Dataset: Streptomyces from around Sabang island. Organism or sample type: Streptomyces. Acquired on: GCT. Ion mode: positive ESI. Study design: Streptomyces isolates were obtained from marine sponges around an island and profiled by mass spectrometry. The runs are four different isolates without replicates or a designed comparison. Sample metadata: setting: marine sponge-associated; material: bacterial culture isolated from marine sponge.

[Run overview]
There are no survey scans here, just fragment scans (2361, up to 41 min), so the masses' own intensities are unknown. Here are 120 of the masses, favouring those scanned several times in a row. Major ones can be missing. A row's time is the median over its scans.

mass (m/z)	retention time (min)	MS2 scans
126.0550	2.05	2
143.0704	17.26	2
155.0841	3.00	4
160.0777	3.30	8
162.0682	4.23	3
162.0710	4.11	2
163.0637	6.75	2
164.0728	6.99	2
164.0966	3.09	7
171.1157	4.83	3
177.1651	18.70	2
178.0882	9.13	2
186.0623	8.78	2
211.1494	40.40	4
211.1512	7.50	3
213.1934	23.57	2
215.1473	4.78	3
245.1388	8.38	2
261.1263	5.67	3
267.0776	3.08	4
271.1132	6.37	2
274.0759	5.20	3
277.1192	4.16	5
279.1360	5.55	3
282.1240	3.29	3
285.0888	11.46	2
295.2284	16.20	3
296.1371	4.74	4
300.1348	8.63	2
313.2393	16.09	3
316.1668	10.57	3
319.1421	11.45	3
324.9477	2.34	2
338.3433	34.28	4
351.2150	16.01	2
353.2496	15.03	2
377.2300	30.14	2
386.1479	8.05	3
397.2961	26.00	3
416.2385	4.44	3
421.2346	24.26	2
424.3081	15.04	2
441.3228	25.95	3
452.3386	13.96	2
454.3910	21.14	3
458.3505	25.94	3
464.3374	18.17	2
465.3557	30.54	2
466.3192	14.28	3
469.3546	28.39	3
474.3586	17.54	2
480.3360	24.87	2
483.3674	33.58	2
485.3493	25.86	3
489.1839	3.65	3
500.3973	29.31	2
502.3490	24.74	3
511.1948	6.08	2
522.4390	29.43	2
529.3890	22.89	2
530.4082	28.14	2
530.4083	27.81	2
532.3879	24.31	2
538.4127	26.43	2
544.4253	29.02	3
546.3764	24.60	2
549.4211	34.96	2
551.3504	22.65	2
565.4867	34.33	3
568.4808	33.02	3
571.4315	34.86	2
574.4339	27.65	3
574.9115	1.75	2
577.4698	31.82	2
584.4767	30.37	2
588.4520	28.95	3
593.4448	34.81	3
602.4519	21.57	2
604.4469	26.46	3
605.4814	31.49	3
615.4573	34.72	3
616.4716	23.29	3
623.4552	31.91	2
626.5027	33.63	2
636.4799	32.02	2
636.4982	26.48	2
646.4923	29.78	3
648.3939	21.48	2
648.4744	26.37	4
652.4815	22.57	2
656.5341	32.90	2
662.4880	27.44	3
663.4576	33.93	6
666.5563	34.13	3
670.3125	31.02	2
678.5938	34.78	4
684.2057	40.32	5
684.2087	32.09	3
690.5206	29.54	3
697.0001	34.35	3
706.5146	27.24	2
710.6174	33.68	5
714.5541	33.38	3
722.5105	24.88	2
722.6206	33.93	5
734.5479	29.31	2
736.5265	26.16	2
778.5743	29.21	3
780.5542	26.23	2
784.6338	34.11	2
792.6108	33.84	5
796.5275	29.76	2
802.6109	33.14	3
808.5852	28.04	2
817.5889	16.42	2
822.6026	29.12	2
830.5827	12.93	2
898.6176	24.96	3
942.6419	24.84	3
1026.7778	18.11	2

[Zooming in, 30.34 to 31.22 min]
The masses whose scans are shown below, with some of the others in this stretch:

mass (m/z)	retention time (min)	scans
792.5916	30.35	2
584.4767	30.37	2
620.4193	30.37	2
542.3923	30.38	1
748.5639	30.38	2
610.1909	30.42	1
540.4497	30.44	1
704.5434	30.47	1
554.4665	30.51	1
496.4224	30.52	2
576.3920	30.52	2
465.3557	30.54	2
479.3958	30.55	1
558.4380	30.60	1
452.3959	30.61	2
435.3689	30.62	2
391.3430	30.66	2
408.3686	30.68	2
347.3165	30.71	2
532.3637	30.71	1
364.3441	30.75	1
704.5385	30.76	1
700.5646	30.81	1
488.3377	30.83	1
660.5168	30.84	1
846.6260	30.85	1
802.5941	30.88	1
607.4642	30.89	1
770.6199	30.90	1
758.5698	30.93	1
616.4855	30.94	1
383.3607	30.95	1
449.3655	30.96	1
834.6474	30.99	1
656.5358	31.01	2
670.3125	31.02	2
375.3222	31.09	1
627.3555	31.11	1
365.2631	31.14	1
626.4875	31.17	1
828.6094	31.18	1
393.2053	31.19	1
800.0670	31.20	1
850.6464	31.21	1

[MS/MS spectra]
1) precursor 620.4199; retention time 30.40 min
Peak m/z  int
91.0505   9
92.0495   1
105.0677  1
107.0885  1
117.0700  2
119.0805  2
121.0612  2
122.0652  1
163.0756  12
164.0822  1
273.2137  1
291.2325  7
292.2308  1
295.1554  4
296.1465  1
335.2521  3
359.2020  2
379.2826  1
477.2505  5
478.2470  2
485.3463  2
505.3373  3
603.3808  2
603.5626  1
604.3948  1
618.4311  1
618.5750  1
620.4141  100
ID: Small ions: 117.0700 C9H9+, 92.0495 C6H6N+. Formula: undetermined. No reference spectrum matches.

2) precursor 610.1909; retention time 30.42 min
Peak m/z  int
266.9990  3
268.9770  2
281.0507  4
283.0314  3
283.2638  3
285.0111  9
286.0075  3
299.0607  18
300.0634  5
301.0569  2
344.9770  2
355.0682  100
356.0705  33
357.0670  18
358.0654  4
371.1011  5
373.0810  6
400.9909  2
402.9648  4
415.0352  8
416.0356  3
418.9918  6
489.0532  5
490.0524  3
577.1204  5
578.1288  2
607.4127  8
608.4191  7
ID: Reads as siloxane background ion. Confidence 0.95.

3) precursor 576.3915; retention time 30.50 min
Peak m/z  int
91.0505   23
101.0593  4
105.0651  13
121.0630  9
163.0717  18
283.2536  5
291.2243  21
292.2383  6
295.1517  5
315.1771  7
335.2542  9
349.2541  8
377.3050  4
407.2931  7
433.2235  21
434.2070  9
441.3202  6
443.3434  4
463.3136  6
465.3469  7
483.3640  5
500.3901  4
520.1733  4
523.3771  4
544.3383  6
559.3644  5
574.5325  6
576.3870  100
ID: Mass differences fit NH3 to 559.3644. Small ions: 105.0651 C3H9N2O2+. Formula: undetermined. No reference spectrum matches.

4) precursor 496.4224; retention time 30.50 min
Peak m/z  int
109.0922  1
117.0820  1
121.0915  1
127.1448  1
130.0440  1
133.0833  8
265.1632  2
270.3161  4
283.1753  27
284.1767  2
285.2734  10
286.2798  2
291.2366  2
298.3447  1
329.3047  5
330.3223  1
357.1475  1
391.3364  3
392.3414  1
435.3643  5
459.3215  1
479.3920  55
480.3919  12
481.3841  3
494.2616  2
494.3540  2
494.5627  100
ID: Ion C26H58NO7+, likely [M+NH4]+ of C26H54O7; structure open.

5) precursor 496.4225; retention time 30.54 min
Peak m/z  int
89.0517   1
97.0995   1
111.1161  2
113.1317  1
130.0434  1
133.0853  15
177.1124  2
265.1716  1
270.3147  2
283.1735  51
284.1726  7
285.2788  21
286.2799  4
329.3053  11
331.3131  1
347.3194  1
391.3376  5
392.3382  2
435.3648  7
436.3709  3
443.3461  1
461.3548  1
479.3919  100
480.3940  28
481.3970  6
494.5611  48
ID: Ion C26H58NO7+, likely [M+NH4]+ of C26H54O7; structure open.

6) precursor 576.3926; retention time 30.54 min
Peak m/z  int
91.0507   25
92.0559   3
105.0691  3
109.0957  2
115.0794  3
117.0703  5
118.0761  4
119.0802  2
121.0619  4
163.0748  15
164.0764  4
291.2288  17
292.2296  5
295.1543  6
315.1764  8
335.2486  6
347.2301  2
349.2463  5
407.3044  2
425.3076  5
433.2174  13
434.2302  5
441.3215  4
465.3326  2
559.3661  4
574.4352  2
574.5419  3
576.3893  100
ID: Mass differences fit NH3 to 559.3661. Small ions: 117.0703 C9H9+. Formula candidates: C28H54N3O9+, score 0.09. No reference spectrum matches.

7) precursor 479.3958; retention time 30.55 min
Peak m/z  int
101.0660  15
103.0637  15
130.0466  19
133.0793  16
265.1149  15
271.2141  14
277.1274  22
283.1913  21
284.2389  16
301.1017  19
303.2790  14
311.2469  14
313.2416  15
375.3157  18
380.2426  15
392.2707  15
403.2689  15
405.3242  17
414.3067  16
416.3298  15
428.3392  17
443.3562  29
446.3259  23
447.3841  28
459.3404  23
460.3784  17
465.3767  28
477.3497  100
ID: Comes out with scan 4, and together they fit one molecule, C26H54O7, as [M+NH4]+ there and [M+H]+ here. The ion is then C26H55O7+.

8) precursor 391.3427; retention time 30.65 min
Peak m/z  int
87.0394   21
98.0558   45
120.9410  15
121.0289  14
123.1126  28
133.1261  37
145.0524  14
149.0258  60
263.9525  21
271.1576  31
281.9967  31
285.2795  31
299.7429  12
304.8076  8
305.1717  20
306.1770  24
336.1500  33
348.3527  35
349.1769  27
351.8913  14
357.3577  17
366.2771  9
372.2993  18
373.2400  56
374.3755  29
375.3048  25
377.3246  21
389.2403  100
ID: Best ion formula, uncertain: C22H47O5+. This ion alone may not settle the call. Much of the strong signal is not assigned to this ion.

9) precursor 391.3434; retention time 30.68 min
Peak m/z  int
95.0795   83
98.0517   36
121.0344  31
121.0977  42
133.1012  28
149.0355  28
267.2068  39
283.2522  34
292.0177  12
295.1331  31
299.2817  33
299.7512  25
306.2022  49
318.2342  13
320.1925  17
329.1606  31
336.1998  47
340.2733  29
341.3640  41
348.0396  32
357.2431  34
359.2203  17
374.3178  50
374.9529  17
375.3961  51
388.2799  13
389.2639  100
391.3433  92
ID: Ion formula C22H47O5+; adduct and structure open. This ion alone may not settle the call. Much of the strong signal is not assigned to this ion.

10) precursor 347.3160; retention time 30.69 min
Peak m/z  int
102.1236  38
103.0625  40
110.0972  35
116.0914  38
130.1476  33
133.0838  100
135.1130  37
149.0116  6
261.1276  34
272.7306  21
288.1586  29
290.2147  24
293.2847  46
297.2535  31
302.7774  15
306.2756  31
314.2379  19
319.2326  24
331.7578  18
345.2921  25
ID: Mass differences fit 3 H2O to 293.2847. Small ions: 110.0972 C7H12N+. Formula: undetermined. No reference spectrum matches.

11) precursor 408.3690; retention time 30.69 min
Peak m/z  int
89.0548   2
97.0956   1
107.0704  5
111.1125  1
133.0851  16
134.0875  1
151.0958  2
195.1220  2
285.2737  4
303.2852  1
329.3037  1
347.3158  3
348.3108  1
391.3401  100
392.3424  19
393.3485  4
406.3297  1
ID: Tentatively 2-[2-[2-(2-tetradecoxyethoxy)ethoxy]ethoxy]ethanol, CCCCCCCCCCCCCCOCCOCCOCCOCCO or a related isomer (C22H46O5, [M+NH4]+). Confidence 0.61.
Peak formulas, by exact mass:
m/z 107.0704 C4H11O3+
m/z 391.3401 C22H47O5+ loss of NH3

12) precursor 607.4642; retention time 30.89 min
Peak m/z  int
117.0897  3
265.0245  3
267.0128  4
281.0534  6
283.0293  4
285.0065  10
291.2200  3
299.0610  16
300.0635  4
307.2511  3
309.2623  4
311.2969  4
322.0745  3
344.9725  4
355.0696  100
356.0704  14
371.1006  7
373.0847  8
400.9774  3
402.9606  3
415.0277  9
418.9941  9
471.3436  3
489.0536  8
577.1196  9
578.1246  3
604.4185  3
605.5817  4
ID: Reads as siloxane background ion. Confidence 0.95.

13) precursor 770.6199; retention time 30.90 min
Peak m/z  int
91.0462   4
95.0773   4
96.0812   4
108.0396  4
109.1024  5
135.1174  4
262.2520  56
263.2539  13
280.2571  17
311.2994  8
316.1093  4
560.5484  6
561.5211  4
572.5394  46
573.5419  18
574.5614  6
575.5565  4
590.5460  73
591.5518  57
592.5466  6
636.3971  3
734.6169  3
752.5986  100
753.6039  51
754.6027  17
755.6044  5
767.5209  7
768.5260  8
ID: Ion formula C44H84NO9+; adduct and structure open. Confidence 0.99. Likely class: Sphingolipids.
Peak formulas, by exact mass:
m/z 96.0812 C6H10N+
m/z 109.1024 C8H13+
m/z 135.1174 C10H15+
m/z 262.2520 C18H32N+
m/z 572.5394 C38H70NO2+
m/z 574.5614 C38H72NO2+
m/z 590.5460 C42H70O+•
m/z 591.5518 C42H71O+
m/z 592.5466 C41H70NO+

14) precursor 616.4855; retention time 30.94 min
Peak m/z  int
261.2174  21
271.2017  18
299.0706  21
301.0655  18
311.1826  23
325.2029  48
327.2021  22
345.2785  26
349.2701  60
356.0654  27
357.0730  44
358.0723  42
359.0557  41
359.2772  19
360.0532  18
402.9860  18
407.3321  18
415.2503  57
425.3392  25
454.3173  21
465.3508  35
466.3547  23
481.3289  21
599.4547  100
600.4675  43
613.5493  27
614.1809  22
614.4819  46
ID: Mass differences fit NH3 to 599.4547. Formula: undetermined. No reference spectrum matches.

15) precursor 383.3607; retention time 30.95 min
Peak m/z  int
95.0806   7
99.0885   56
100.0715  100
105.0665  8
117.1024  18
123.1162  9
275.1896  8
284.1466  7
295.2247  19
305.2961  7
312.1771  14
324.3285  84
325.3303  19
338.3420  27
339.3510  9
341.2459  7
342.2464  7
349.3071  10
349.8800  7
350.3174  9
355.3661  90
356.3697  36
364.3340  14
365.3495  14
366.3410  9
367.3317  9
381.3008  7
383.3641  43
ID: Mass differences fit H2O to 365.3495, CO to 355.3661. Small ions: 117.1024 C5H13N2O+. Formula: undetermined. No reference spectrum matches.

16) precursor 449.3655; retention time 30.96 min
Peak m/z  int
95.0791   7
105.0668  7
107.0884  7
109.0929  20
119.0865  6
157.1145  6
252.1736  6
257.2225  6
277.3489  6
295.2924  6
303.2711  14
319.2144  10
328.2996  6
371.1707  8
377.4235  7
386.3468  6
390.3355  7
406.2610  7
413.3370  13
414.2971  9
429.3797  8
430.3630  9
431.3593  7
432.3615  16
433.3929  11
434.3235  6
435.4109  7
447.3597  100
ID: Best ion formula, uncertain: C28H49O4+.

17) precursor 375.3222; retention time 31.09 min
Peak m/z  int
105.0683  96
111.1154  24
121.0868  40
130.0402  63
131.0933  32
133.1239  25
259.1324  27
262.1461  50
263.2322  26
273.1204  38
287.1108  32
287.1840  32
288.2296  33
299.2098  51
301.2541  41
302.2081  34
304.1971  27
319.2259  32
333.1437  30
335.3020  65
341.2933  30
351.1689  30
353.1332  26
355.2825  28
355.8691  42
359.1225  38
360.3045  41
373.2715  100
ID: Small ions: 133.1239 C7H17O2+, 121.0868 C5H13O3+. Formula: undetermined. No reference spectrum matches.

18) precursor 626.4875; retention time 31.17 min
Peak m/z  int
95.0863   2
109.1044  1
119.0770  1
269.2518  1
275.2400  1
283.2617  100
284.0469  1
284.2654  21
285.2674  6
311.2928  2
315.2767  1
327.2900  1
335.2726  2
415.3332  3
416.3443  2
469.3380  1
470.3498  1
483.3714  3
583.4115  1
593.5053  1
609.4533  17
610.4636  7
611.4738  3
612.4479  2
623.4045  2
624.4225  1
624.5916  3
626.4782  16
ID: Best ion formula, uncertain: C32H68NO10+.

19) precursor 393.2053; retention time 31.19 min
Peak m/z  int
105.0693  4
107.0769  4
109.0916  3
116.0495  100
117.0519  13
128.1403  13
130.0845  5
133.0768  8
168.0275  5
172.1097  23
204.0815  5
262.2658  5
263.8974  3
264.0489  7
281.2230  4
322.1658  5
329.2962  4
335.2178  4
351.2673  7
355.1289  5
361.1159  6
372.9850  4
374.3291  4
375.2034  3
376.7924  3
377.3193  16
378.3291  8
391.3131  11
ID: Ion C21H25N6O2+, likely [M+H]+ of C21H24N6O2; structure open. Confidence 0.82.
Peak formulas, by exact mass:
m/z 105.0693 C8H9+
m/z 116.0495 C8H6N+
m/z 133.0768 C8H9N2+
m/z 172.1097 C7H14N3O2+
m/z 204.0815 C15H10N+
m/z 322.1658 C18H20N5O+ loss of C3H5NO

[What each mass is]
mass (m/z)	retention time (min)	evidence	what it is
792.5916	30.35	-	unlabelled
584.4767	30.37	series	likely an ethoxylated polymer, in a series with steps of C2H4O
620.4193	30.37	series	likely an ethoxylated polymer, in a series with steps of C2H4O
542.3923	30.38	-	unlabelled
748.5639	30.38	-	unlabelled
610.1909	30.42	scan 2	probably a siloxane background ion
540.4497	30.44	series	likely an ethoxylated polymer, in a series with steps of C2H4O
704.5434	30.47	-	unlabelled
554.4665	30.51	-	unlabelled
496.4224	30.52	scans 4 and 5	probably C26H54O7 [M+NH4]+, in a PEG-type series, so probably a contaminant
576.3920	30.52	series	likely an ethoxylated polymer, in a series with steps of C2H4O
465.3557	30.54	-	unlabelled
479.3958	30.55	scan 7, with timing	probably [M+H]+ of the molecule that gives 496.4224 (C26H54O7), in a PEG-type series, so probably a contaminant
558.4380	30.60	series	likely an ethoxylated polymer, in a series with steps of C2H4O
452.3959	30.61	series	likely an ethoxylated polymer, in a series with steps of C2H4O
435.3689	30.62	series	likely an ethoxylated polymer, in a series with steps of C2H4O
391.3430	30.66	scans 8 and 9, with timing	probably [M+H]+ of the molecule that gives 408.3686 (C22H46O5), usually a lab contaminant
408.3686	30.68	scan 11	tentatively 2-[2-[2-(2-tetradecoxyethoxy)ethoxy]ethoxy]ethanol or an isomer, C22H46O5 [M+NH4]+, usually a lab contaminant
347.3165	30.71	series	likely an ethoxylated polymer, in a series with steps of C2H4O
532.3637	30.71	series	likely an ethoxylated polymer, in a series with steps of C2H4O
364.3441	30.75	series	likely an ethoxylated polymer, in a series with steps of C2H4O
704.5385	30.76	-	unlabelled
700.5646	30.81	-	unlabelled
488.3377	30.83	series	likely an ethoxylated polymer, in a series with steps of C2H4O
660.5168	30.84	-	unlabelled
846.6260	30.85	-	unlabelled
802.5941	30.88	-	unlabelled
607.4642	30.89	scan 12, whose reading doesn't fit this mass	unlabelled
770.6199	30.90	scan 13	C44H84NO9+
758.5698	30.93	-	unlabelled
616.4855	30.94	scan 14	unlabelled
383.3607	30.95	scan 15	unlabelled
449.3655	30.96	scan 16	tentatively C28H49O4+
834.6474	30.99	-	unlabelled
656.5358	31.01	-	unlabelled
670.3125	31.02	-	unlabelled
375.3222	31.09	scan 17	unlabelled
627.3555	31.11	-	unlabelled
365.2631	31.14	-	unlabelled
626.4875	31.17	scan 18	tentatively C32H68NO10+, in a PEG-type series, so probably a contaminant
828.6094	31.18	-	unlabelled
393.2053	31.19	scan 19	probably C21H24N6O2 [M+H]+
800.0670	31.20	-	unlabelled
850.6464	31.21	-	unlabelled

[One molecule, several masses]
- At 30.52 min, 2 masses probably come from one molecule, C26H54O7, in a PEG-type series, so probably a contaminant: 496.4224 [M+NH4]+ and 479.3958 [M+H]+.
- At 30.68 min, 2 masses probably come from one molecule, tentatively 2-[2-[2-(2-tetradecoxyethoxy)ethoxy]ethoxy]ethanol or an isomer (C22H46O5), usually a lab contaminant: 408.3686 [M+NH4]+ and 391.3430 [M+H]+.